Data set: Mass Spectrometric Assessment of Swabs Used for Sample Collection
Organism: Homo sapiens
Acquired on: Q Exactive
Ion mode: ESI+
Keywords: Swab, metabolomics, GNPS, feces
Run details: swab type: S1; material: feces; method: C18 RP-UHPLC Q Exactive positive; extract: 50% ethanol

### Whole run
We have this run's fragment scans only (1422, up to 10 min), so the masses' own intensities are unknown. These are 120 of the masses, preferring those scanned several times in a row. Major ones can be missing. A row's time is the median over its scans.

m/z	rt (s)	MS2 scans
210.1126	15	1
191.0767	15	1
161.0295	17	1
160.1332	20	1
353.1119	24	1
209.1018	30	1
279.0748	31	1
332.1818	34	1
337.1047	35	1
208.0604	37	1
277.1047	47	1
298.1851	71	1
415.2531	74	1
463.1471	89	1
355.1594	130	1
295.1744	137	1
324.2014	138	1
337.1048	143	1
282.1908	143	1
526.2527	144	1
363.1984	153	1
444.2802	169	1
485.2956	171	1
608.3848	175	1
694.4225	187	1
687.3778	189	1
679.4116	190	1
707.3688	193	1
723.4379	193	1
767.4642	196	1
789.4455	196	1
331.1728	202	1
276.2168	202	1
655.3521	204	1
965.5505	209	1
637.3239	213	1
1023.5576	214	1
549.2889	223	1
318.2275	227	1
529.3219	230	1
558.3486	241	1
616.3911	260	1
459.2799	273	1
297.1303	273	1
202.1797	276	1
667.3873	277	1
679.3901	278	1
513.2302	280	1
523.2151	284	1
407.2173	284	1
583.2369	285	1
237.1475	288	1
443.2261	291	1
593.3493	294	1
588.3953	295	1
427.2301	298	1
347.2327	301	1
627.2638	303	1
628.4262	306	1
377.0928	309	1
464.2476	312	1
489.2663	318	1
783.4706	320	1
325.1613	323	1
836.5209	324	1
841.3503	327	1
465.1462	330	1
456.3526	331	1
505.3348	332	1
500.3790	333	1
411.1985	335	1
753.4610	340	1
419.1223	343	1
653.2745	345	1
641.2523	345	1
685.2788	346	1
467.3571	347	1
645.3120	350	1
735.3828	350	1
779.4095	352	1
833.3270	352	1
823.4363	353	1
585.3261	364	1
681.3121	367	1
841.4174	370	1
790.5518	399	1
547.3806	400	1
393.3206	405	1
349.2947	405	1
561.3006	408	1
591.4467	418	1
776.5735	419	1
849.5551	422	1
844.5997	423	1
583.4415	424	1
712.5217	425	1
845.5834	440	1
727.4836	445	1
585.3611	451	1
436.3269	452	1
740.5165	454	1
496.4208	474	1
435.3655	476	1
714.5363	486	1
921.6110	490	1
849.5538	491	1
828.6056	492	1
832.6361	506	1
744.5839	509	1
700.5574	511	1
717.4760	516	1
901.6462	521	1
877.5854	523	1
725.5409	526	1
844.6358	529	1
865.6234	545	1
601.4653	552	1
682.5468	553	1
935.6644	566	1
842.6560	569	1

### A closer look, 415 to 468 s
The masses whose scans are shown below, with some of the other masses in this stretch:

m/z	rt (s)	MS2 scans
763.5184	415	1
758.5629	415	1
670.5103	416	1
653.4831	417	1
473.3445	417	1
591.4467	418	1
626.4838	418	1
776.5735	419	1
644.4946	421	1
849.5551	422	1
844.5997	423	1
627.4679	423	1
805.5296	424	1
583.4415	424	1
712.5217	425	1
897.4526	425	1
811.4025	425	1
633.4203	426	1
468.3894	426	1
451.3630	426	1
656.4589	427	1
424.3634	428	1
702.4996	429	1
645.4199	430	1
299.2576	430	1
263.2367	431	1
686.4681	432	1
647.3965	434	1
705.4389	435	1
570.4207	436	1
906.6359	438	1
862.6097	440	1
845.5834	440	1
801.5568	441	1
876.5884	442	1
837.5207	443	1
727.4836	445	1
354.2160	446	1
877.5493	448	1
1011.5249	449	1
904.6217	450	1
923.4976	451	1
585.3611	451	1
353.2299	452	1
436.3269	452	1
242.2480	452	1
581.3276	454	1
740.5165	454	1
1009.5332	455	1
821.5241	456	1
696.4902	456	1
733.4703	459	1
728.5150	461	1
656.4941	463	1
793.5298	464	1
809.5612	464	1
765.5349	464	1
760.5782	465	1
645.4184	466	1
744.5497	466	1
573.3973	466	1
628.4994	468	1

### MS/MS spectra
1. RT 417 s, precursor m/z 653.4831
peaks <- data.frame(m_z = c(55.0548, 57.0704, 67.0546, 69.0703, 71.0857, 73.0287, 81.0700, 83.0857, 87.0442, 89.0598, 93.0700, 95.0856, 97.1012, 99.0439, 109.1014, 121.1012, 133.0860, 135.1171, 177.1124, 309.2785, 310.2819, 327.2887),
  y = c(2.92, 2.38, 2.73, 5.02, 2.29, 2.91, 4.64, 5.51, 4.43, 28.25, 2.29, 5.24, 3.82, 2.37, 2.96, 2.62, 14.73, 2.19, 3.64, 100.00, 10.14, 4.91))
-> Composition C34H69O11+; not identified further. Another ion of the same compound would help confirm this. Estimated probability 0.91.
Annotated peaks:
  327.2887 = C20H39O3+
  309.2785 = C20H37O2+
  95.0856 = C7H11+
  89.0598 = C4H9O2+
  87.0442 = C4H7O2+
  83.0857 = C6H11+
  81.0700 = C6H9+
  69.0703 = C5H9+

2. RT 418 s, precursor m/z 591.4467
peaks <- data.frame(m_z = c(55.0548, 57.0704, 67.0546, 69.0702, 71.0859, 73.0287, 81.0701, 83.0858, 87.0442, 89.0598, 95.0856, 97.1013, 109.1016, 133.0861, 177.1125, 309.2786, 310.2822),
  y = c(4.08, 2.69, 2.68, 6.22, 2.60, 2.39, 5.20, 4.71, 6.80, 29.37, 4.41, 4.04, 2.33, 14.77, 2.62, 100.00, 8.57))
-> Ion formula probably C32H63O9+. Estimated probability 0.75.
Annotated peaks:
  309.2786 = C20H37O2+
  97.1013 = C7H13+
  95.0856 = C7H11+
  87.0442 = C4H7O2+
  83.0858 = C6H11+
  81.0701 = C6H9+
  69.0702 = C5H9+
  55.0548 = C4H7+

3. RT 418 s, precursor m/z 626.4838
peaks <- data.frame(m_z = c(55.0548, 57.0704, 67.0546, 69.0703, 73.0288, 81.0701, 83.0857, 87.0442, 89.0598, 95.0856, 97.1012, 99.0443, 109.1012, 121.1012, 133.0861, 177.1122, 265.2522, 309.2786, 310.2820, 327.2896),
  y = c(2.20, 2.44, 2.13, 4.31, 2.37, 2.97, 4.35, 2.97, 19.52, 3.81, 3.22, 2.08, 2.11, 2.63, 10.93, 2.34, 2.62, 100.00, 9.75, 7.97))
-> C32H68NO10+; most likely C32H64O10 as [M+NH4]+. No structure assigned. Estimated probability 0.96. Class: Fatty Acyls.
Annotated peaks:
  327.2896 = C20H39O3+
  309.2786 = C20H37O2+
  89.0598 = C4H9O2+
  83.0857 = C6H11+
  69.0703 = C5H9+

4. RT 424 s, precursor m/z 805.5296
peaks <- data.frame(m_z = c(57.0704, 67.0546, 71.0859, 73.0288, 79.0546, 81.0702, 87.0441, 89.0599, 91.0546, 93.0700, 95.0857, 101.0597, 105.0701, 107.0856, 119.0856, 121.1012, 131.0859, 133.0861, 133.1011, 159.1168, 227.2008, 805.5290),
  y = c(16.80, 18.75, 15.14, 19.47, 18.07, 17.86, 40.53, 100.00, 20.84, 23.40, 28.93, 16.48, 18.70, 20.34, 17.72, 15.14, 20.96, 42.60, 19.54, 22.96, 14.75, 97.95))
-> Formula only (level 4): C42H76O14, [M+H]+.
Annotated peaks:
  805.5290 = precursor
  227.2008 = C14H27O2+
  159.1168 = C12H15+
  131.0859 = C10H11+
  121.1012 = C9H13+
  119.0856 = C9H11+
  107.0856 = C8H11+
  105.0701 = C8H9+
  101.0597 = C5H9O2+
  95.0857 = C7H11+
  93.0700 = C7H9+
  91.0546 = C7H7+
  89.0599 = C4H9O2+
  87.0441 = C4H7O2+
  81.0702 = C6H9+
  79.0546 = C6H7+
  73.0288 = C3H5O2+
  71.0859 = C5H11+
  67.0546 = C5H7+
  57.0704 = C4H9+

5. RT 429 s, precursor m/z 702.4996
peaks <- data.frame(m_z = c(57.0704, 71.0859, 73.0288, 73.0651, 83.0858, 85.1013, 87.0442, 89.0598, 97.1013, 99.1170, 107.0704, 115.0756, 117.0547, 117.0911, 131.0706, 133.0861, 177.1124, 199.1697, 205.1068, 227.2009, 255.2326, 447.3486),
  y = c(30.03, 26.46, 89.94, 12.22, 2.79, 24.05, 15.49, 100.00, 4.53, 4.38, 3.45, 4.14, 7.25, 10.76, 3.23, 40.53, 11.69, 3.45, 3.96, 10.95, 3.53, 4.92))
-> C34H72NO13+; most likely C34H68O13 as [M+NH4]+. No structure assigned. Estimated probability 0.78.
Chance of each structure for C34H68O13 [M+NH4]+:
  CCCCCCCCCCOCCOCCOCCOCCOCCOCCOCCOCCOCCOCCOCCOC(C)=O: 0.06
  CCCCCCCCCCOCCOCCOCCOCCOCCOCCOCCOCCOCCOCCOCCC(=O)OC: 0.04
  none of these: 0.90
Annotated peaks:
  227.2009 = C14H27O2+
  117.0911 = C6H13O2+
  117.0547 = C5H9O3+
  115.0756 = C6H11O2+
  99.1170 = C7H15+
  97.1013 = C7H13+
  89.0598 = C4H9O2+
  87.0442 = C4H7O2+
  85.1013 = C6H13+
  73.0651 = C4H9O+
  73.0288 = C3H5O2+
  71.0859 = C5H11+
  57.0704 = C4H9+

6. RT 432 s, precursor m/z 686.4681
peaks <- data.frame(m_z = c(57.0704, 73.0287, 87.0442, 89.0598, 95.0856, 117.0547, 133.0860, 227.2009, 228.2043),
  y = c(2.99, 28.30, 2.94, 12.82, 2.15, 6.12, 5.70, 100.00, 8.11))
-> C33H68NO13+; most likely C33H64O13 as [M+NH4]+. No structure assigned. Estimated probability 0.99. Class: Carboxylic acids and derivatives.
Chance of each structure for C33H64O13 [M+NH4]+:
  CCCCCCCCCCCC(=O)OCCOCCOCCOCCOCCOCCOCCOCCOCCOCC(=O)OC: 0.34
  CCCCCCCCCCCC(=O)OCCOCCOCCOCCOCCOCCOCCOCCOCCOCCC(=O)O: 0.26
  none of these: 0.40
Annotated peaks:
  227.2009 = C14H27O2+
  117.0547 = C5H9O3+
  89.0598 = C4H9O2+
  73.0287 = C3H5O2+

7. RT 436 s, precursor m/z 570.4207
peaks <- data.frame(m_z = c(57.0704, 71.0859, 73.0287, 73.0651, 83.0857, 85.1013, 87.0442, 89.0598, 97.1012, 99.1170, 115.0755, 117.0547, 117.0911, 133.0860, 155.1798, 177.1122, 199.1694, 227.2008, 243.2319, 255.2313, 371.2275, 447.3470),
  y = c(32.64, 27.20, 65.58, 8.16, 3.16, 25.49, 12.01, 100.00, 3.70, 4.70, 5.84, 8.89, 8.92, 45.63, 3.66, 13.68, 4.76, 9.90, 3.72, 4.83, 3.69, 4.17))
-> C28H60NO10+; most likely C28H56O10 as [M+NH4]+. No structure assigned. Estimated probability 0.87.
Chance of each structure for C28H56O10 [M+NH4]+:
  CCCCCCCCCCCC(=O)OCCOCCOCCOCCOCCOCCOCCOCCO: 0.25
  none of these: 0.75
Annotated peaks:
  255.2313 = C16H31O2+
  227.2008 = C14H27O2+
  199.1694 = C12H23O2+
  117.0911 = C6H13O2+
  117.0547 = C5H9O3+
  115.0755 = C6H11O2+
  99.1170 = C7H15+
  89.0598 = C4H9O2+
  87.0442 = C4H7O2+
  85.1013 = C6H13+
  73.0651 = C4H9O+
  73.0287 = C3H5O2+
  71.0859 = C5H11+
  57.0704 = C4H9+

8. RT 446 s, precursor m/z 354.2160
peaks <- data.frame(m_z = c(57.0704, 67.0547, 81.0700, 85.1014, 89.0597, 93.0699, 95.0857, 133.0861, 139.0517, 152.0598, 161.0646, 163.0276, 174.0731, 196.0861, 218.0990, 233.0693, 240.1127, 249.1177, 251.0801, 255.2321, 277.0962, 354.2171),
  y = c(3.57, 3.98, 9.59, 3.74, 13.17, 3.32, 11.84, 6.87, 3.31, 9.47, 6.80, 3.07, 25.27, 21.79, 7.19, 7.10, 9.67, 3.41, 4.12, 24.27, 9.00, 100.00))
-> Small ions: 95.0857 C7H11+, 93.0699 C7H9+, 89.0597 C4H9O2+, 85.1014 C6H13+, 81.0700 C6H9+, 67.0547 C5H7+, 57.0704 C4H9+.

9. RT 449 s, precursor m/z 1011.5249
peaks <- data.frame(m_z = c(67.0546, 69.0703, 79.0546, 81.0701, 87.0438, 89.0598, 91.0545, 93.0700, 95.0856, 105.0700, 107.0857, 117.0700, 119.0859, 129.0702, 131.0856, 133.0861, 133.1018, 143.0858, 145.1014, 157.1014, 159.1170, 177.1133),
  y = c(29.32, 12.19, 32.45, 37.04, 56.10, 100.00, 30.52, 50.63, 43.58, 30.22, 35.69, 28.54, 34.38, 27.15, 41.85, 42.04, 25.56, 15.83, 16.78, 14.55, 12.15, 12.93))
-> Small ions: 159.1170 C12H15+, 157.1014 C12H13+, 145.1014 C11H13+, 143.0858 C11H11+, 131.0856 C10H11+, 129.0702 C10H9+, 119.0859 C9H11+, 117.0700 C9H9+, 107.0857 C8H11+, 105.0700 C8H9+, 95.0856 C7H11+, 93.0700 C7H9+, 91.0545 C7H7+, 89.0598 C4H9O2+, 87.0438 C4H7O2+, 81.0701 C6H9+, 79.0546 C6H7+, 69.0703 C5H9+, 67.0546 C5H7+.

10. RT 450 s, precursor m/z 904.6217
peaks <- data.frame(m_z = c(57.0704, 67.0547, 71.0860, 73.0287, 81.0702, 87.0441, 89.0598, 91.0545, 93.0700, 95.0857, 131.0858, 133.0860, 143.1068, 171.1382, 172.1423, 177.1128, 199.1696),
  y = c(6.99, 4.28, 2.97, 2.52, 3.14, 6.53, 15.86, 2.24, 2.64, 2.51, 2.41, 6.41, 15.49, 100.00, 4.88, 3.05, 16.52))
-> C44H90NO17+; most likely C44H86O17 as [M+NH4]+. No structure assigned. Estimated probability 0.93.
Annotated peaks:
  199.1696 = C12H23O2+
  171.1382 = C10H19O2+
  143.1068 = C8H15O2+
  89.0598 = C4H9O2+
  87.0441 = C4H7O2+
  67.0547 = C5H7+
  57.0704 = C4H9+

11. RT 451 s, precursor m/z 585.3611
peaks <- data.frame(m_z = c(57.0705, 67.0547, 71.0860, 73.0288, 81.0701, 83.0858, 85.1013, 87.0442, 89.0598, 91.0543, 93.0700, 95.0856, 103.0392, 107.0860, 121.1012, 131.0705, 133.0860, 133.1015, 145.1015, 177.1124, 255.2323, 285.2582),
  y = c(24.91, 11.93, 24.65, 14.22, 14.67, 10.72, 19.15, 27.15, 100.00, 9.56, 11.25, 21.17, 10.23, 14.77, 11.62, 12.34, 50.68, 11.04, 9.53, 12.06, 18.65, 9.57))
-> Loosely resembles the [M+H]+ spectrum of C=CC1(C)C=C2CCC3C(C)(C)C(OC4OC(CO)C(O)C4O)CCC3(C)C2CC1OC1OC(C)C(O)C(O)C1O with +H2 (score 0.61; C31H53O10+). Ranked ion formulas (unconfirmed): C31H53O10+, score 0.30. Small ions: 145.1015 C11H13+, 131.0705 C6H11O3+, 121.1012 C9H13+, 107.0860 C8H11+, 103.0392 C4H7O3+, 95.0856 C7H11+, 93.0700 C7H9+, 91.0543 C7H7+, 89.0598 C4H9O2+, 87.0442 C4H7O2+, 85.1013 C6H13+, 83.0858 C6H11+, 81.0701 C6H9+, 73.0288 C3H5O2+, 71.0860 C5H11+, 67.0547 C5H7+, 57.0705 C4H9+.

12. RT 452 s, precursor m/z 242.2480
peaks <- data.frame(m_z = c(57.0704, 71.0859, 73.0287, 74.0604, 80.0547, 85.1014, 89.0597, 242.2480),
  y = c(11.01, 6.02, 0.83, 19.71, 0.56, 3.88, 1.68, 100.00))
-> C15H32NO+; most likely C15H31NO as [M+H]+. No structure assigned. Estimated probability 0.74.
Chance of each structure for C15H31NO [M+H]+:
  N-dodecyl-N-methylacetamide, CCCCCCCCCCCCN(C)C(C)=O: 0.24
  N-tridecylacetamide, CCCCCCCCCCCCCNC(C)=O: 0.08
  none of these: 0.68
Annotated peaks:
  242.2480 = precursor
  85.1014 = C6H13+ (loss of C9H19NO)
  74.0604 = C3H8NO+ (loss of C12H24)
  71.0859 = C5H11+ (loss of C10H21NO)
  57.0704 = C4H9+ (loss of C11H23NO)

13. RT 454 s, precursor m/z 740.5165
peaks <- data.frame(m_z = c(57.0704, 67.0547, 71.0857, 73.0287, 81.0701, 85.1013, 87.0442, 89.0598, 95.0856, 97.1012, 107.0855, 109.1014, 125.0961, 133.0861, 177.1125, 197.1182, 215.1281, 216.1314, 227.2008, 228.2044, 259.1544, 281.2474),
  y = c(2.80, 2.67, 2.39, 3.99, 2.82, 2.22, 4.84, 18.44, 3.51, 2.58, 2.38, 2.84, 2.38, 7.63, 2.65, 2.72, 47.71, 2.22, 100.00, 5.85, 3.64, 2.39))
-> C37H74NO13+; most likely C37H70O13 as [M+NH4]+. No structure assigned. Estimated probability 0.93. Class: Fatty Acyls.
Chance of each structure for C37H70O13 [M+NH4]+:
  CCCCCCCCCCCC(=O)OCCOCCOCCOCCOCCOCCOCCOCCOC(=O)CCCCCCCC(=O)O (in silico): 0.15
  C#CCOCCOCCOCCOCCOCCOCCOCCOCCOCCOCCOCCOC(=O)CCCCCCCCCCC: 0.03
  none of these: 0.82
Annotated peaks:
  227.2008 = C14H27O2+
  215.1281 = C11H19O4+
  89.0598 = C4H9O2+
  87.0442 = C4H7O2+

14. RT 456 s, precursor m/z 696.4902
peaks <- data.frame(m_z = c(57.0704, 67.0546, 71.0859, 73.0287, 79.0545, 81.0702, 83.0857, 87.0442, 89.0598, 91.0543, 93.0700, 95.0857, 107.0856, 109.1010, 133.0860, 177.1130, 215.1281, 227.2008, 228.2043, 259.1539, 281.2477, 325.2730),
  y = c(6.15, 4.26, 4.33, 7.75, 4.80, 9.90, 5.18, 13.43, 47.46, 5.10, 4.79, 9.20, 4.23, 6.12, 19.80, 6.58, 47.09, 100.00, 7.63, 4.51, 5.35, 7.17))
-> C35H70NO12+; most likely C35H66O12 as [M+NH4]+. No structure assigned. Estimated probability 0.93.
Chance of each structure for C35H66O12 [M+NH4]+:
  CCCCCCCCCCCC(=O)OCCOCCOCCOCCOCCOCCOCCOC(=O)CCCCCCCC(=O)O (in silico): 0.14
  C#CCOCCOCCOCCOCCOCCOCCOCCOCCOCCOCCOC(=O)CCCCCCCCCCC: 0.04
  none of these: 0.82
Annotated peaks:
  325.2730 = C20H37O3+
  281.2477 = C18H33O2+
  259.1539 = C13H23O5+
  227.2008 = C14H27O2+
  215.1281 = C11H19O4+
  109.1010 = C8H13+
  107.0856 = C8H11+
  95.0857 = C7H11+
  93.0700 = C7H9+
  91.0543 = C7H7+
  89.0598 = C4H9O2+
  87.0442 = C4H7O2+
  83.0857 = C6H11+
  81.0702 = C6H9+
  79.0545 = C6H7+
  73.0287 = C3H5O2+
  71.0859 = C5H11+
  67.0546 = C5H7+
  57.0704 = C4H9+

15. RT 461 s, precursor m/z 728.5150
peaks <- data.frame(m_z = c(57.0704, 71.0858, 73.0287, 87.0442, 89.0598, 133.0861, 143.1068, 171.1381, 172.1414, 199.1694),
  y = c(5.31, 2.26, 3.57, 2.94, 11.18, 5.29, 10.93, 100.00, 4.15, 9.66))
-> C36H74NO13+; most likely C36H70O13 as [M+NH4]+. No structure assigned. Estimated probability 0.95.
Chance of each structure for C36H70O13 [M+NH4]+:
  CCCCCCCC(=O)OCCOCCOCCOCCOCCOCCOCCOCCOCCOCCOC(=O)CCCCCCC: 0.45
  CCCCCCCC(=O)OCCOCCOCCOCCOCCOCCOCCOCCOCCOCCOC(=O)C(CC)CCCC: 0.15
  CCCCC(CC)C(=O)OCCOCCOCCOCCOCCOCCOCCOCCOCCOCCOC(=O)C(CC)CCCC: 0.04
  none of these: 0.36
Annotated peaks:
  199.1694 = C12H23O2+
  171.1381 = C10H19O2+
  143.1068 = C8H15O2+
  89.0598 = C4H9O2+
  57.0704 = C4H9+

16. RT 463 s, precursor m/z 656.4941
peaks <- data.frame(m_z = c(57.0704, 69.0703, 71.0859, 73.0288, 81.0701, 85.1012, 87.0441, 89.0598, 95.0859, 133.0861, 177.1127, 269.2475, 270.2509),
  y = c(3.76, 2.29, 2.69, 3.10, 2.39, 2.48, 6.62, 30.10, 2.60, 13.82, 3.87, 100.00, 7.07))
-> C33H70NO11+; most likely C33H66O11 as [M+NH4]+. No structure assigned. Estimated probability 0.91. Class: Fatty Acyls.
Chance of each structure for C33H66O11 [M+NH4]+:
  CCCCCCCCCCCCCCC(=O)OCCOCCOCCOCCOCCOCCOCCOCCOCCO (in silico): 0.16
  CC(C)CCCCCCCCCCCC(=O)OCCOCCOCCOCCOCCOCCOCCOCCOCCO (in silico): 0.03
  none of these: 0.81
Annotated peaks:
  269.2475 = C17H33O2+
  89.0598 = C4H9O2+
  87.0441 = C4H7O2+

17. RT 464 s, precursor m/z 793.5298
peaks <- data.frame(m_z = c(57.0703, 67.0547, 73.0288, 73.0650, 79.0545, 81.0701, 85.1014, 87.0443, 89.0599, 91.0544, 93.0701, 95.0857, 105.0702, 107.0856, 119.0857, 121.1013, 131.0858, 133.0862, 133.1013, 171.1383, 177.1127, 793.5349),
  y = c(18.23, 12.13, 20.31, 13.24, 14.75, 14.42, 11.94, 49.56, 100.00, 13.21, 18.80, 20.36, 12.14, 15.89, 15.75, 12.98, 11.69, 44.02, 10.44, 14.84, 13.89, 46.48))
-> Small ions: 171.1383 C10H19O2+, 131.0858 C10H11+, 121.1013 C9H13+, 119.0857 C9H11+, 107.0856 C8H11+, 105.0702 C8H9+, 95.0857 C7H11+, 93.0701 C7H9+, 91.0544 C7H7+, 89.0599 C4H9O2+, 87.0443 C4H7O2+, 85.1014 C6H13+, 81.0701 C6H9+, 79.0545 C6H7+, 73.0650 C4H9O+, 73.0288 C3H5O2+, 67.0547 C5H7+, 57.0703 C4H9+.

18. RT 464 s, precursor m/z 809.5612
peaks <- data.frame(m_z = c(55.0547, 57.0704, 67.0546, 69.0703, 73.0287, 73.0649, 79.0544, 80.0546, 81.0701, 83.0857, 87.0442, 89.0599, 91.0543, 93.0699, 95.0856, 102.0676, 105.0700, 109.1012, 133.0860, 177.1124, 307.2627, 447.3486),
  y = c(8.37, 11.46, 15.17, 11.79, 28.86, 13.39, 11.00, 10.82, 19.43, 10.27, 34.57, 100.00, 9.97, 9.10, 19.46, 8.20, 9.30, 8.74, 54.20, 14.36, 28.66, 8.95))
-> Small ions: 109.1012 C8H13+, 105.0700 C8H9+, 95.0856 C7H11+, 93.0699 C7H9+, 91.0543 C7H7+, 89.0599 C4H9O2+, 87.0442 C4H7O2+, 83.0857 C6H11+, 81.0701 C6H9+, 79.0544 C6H7+, 73.0649 C4H9O+, 73.0287 C3H5O2+, 69.0703 C5H9+, 67.0546 C5H7+, 57.0704 C4H9+, 55.0547 C4H7+.

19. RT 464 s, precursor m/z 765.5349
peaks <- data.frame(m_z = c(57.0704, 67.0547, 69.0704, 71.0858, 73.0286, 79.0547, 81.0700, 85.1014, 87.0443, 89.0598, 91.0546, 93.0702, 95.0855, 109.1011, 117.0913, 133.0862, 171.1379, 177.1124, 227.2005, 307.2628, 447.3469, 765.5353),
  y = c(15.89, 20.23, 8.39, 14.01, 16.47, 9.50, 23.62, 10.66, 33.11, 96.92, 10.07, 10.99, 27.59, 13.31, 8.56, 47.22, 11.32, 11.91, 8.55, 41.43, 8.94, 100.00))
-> Ion formula probably C38H78NaO13+. Another ion of the same compound would help confirm this. Estimated probability 0.71.
Annotated peaks:
  765.5353 = precursor
  307.2628 = C20H35O2+
  227.2005 = C14H27O2+
  171.1379 = C10H19O2+
  117.0913 = C6H13O2+
  109.1011 = C8H13+
  95.0855 = C7H11+
  93.0702 = C7H9+
  91.0546 = C7H7+
  89.0598 = C4H9O2+
  87.0443 = C4H7O2+
  85.1014 = C6H13+
  81.0700 = C6H9+
  79.0547 = C6H7+
  73.0286 = C3H5O2+
  71.0858 = C5H11+
  69.0704 = C5H9+
  67.0547 = C5H7+
  57.0704 = C4H9+

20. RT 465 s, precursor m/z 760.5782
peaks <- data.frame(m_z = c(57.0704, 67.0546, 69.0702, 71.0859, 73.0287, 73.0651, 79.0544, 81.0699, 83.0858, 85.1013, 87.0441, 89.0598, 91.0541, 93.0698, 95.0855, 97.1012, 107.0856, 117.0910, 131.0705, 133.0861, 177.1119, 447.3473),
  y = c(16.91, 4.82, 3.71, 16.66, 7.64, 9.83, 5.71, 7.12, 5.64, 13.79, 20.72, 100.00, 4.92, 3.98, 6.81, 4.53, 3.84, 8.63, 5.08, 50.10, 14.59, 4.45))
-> C38H82NO13+; most likely C38H78O13 as [M+NH4]+. No structure assigned. Estimated probability 0.75.
Chance of each structure for C38H78O13 [M+NH4]+:
  CCCCCCCCCCCCCCOCCOCCOCCOCCOCCOCCOCCOCCOCCOCCOCCOCCO: 0.46
  none of these: 0.54
Annotated peaks:
  131.0705 = C6H11O3+
  117.0910 = C6H13O2+
  97.1012 = C7H13+
  95.0855 = C7H11+
  91.0541 = C7H7+
  89.0598 = C4H9O2+
  87.0441 = C4H7O2+
  85.1013 = C6H13+
  83.0858 = C6H11+
  81.0699 = C6H9+
  79.0544 = C6H7+
  73.0651 = C4H9O+
  73.0287 = C3H5O2+
  71.0859 = C5H11+
  67.0546 = C5H7+
  57.0704 = C4H9+

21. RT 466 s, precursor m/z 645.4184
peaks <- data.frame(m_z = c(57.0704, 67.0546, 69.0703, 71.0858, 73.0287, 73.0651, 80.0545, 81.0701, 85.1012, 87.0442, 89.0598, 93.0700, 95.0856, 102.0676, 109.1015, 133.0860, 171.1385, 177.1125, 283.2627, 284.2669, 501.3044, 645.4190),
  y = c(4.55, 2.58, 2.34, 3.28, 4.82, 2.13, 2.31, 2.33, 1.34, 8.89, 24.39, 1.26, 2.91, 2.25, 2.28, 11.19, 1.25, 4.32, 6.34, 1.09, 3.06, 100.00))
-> Tentatively CCCCCCCC(=O)OCCOCCOCCOCCOCCOCCOCCOCCOC(=O)CCCCCCC or a related isomer (C32H62O11, [M+Na]+). Another ion of the same compound would help confirm this. Estimated probability 0.50.
Annotated peaks:
  645.4190 = precursor
  501.3044 = C24H46NaO9+ (loss of C8H16O2)
  283.2627 = C18H35O2+
  171.1385 = C10H19O2+
  109.1015 = C8H13+
  95.0856 = C7H11+
  93.0700 = C7H9+
  89.0598 = C4H9O2+
  87.0442 = C4H7O2+
  85.1012 = C6H13+
  81.0701 = C6H9+
  73.0651 = C4H9O+
  73.0287 = C3H5O2+
  71.0858 = C5H11+
  69.0703 = C5H9+
  67.0546 = C5H7+
  57.0704 = C4H9+

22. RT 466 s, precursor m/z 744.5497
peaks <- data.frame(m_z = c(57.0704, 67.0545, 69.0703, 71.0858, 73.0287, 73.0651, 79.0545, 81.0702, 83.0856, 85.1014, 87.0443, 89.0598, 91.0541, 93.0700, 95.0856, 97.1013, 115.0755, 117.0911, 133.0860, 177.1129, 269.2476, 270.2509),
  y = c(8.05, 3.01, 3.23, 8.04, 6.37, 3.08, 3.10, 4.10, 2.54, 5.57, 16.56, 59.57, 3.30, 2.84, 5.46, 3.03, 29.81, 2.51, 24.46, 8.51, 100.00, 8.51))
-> C37H78NO13+; most likely C37H74O13 as [M+NH4]+. No structure assigned. Estimated probability 0.88.
Chance of each structure for C37H74O13 [M+NH4]+:
  CCCCCCCCCCCCCCC(=O)OCCOCCOCCOCCOCCOCCOCCOCCOCCOCCOCCO (in silico): 0.19
  none of these: 0.81
Annotated peaks:
  269.2476 = C17H33O2+
  115.0755 = C6H11O2+
  95.0856 = C7H11+
  89.0598 = C4H9O2+
  87.0443 = C4H7O2+
  85.1014 = C6H13+
  81.0702 = C6H9+
  73.0287 = C3H5O2+
  71.0858 = C5H11+
  57.0704 = C4H9+

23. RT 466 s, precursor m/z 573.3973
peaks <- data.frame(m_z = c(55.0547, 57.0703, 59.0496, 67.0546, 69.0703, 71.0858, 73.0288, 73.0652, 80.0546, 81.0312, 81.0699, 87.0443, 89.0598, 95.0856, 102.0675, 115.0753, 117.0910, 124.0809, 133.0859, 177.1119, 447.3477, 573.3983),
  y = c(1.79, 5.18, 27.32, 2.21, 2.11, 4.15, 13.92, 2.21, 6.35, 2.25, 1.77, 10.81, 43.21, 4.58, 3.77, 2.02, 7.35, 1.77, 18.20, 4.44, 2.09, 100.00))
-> Ranked ion formulas (unconfirmed): C29H58NaO9+, score 0.22; C31H57O9+, score 0.15. Small ions: 117.0910 C6H13O2+, 95.0856 C7H11+, 89.0598 C4H9O2+, 87.0443 C4H7O2+, 73.0652 C4H9O+, 73.0288 C3H5O2+, 71.0858 C5H11+, 67.0546 C5H7+, 59.0496 C3H7O+, 57.0703 C4H9+.

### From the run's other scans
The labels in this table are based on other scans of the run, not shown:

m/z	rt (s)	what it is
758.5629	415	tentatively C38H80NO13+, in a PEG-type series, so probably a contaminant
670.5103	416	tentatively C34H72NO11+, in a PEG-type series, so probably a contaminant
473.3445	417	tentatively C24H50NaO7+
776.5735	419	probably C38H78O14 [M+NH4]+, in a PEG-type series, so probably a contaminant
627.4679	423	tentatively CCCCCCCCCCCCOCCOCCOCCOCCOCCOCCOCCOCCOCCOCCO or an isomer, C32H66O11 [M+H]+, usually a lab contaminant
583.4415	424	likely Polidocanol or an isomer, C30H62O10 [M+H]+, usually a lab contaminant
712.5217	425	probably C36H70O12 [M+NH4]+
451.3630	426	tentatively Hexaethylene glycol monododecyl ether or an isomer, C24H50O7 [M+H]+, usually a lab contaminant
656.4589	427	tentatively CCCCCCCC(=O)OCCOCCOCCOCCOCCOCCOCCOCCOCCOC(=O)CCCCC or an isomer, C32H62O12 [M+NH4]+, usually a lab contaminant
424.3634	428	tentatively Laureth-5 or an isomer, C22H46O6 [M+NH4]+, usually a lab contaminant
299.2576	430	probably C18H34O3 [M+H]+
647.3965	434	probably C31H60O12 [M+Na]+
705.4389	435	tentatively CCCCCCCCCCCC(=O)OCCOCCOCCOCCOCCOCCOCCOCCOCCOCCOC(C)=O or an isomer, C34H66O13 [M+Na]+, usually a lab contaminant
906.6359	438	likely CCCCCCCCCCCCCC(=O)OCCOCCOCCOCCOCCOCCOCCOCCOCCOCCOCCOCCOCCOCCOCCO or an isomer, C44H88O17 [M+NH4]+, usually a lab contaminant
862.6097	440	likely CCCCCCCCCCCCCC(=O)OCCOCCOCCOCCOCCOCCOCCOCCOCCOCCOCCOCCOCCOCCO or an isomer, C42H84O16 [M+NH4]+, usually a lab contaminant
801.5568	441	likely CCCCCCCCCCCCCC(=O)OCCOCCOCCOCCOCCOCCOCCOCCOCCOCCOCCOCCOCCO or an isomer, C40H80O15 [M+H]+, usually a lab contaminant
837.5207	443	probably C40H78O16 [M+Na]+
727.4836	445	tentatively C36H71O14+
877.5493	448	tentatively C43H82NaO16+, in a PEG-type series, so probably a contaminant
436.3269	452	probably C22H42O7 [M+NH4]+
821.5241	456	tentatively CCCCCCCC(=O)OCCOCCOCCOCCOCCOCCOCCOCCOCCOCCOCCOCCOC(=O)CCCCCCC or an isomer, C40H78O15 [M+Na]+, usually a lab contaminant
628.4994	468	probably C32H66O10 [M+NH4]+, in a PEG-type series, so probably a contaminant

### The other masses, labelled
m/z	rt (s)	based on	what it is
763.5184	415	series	probably a PEG-type polymer or detergent, in a series with steps of C2H4O
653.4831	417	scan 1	probably C34H69O11+
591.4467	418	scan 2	tentatively C32H63O9+
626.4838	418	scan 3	probably C32H64O10 [M+NH4]+, in a PEG-type series, so probably a contaminant
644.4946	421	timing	probably [M+NH4]+ of the molecule that gives 627.4679 (tentatively CCCCCCCCCCCCOCCOCCOCCOCCOCCOCCOCCOCCOCCOCCO or an isomer), usually a lab contaminant
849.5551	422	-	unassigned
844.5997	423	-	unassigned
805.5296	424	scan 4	probably C42H76O14 [M+H]+
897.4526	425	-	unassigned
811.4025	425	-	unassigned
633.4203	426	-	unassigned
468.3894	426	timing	probably [M+NH4]+ of the molecule that gives 451.3630 (tentatively Hexaethylene glycol monododecyl ether or an isomer), usually a lab contaminant
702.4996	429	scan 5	probably C34H68O13 [M+NH4]+
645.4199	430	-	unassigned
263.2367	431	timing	probably [M+H-2H2O]+ of the molecule that gives 299.2576 (C18H34O3)
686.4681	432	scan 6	probably C33H64O13 [M+NH4]+
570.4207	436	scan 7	probably C28H56O10 [M+NH4]+
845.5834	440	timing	probably [M+H]+ of the molecule that gives 862.6097 (C42H84O16), usually a lab contaminant
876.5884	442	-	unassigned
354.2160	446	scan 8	unassigned
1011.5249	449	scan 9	unassigned
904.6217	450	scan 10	probably C44H86O17 [M+NH4]+
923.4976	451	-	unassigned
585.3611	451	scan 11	unassigned
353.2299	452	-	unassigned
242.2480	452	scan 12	probably C15H31NO [M+H]+
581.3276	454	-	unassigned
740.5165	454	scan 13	probably C37H70O13 [M+NH4]+
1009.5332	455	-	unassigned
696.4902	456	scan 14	probably C35H66O12 [M+NH4]+
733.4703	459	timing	probably [M+Na]+ of the molecule that gives 728.5150 (C36H70O13)
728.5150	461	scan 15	probably C36H70O13 [M+NH4]+
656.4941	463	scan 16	probably C33H66O11 [M+NH4]+
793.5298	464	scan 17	unassigned
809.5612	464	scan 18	unassigned
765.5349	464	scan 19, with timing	probably [M+Na]+ of the molecule that gives 760.5782 (C38H78O13)
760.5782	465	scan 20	probably C38H78O13 [M+NH4]+
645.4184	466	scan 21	tentatively CCCCCCCC(=O)OCCOCCOCCOCCOCCOCCOCCOCCOC(=O)CCCCCCC or an isomer, C32H62O11 [M+Na]+, usually a lab contaminant
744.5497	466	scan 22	probably C37H74O13 [M+NH4]+
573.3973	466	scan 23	unassigned

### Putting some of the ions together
- At 423 s, 2 masses probably come from one molecule, tentatively CCCCCCCCCCCCOCCOCCOCCOCCOCCOCCOCCOCCOCCOCCO or an isomer (C32H66O11), usually a lab contaminant: 627.4679 [M+H]+ and 644.4946 [M+NH4]+.
- At 426 s, 2 masses probably come from one molecule, tentatively Hexaethylene glycol monododecyl ether or an isomer (C24H50O7), usually a lab contaminant: 451.3630 [M+H]+ and 468.3894 [M+NH4]+.
- At 430 s, 2 masses probably come from one molecule, C18H34O3: 299.2576 [M+H]+ and 263.2367 [M+H-2H2O]+.
- At 440 s, 2 masses probably come from one molecule, likely CCCCCCCCCCCCCC(=O)OCCOCCOCCOCCOCCOCCOCCOCCOCCOCCOCCOCCOCCOCCO or an isomer (C42H84O16), usually a lab contaminant: 862.6097 [M+NH4]+ and 845.5834 [M+H]+.
- At 461 s, 2 masses probably come from one molecule, C36H70O13: 728.5150 [M+NH4]+ and 733.4703 [M+Na]+.
- At 465 s, 2 masses probably come from one molecule, C38H78O13: 760.5782 [M+NH4]+ and 765.5349 [M+Na]+.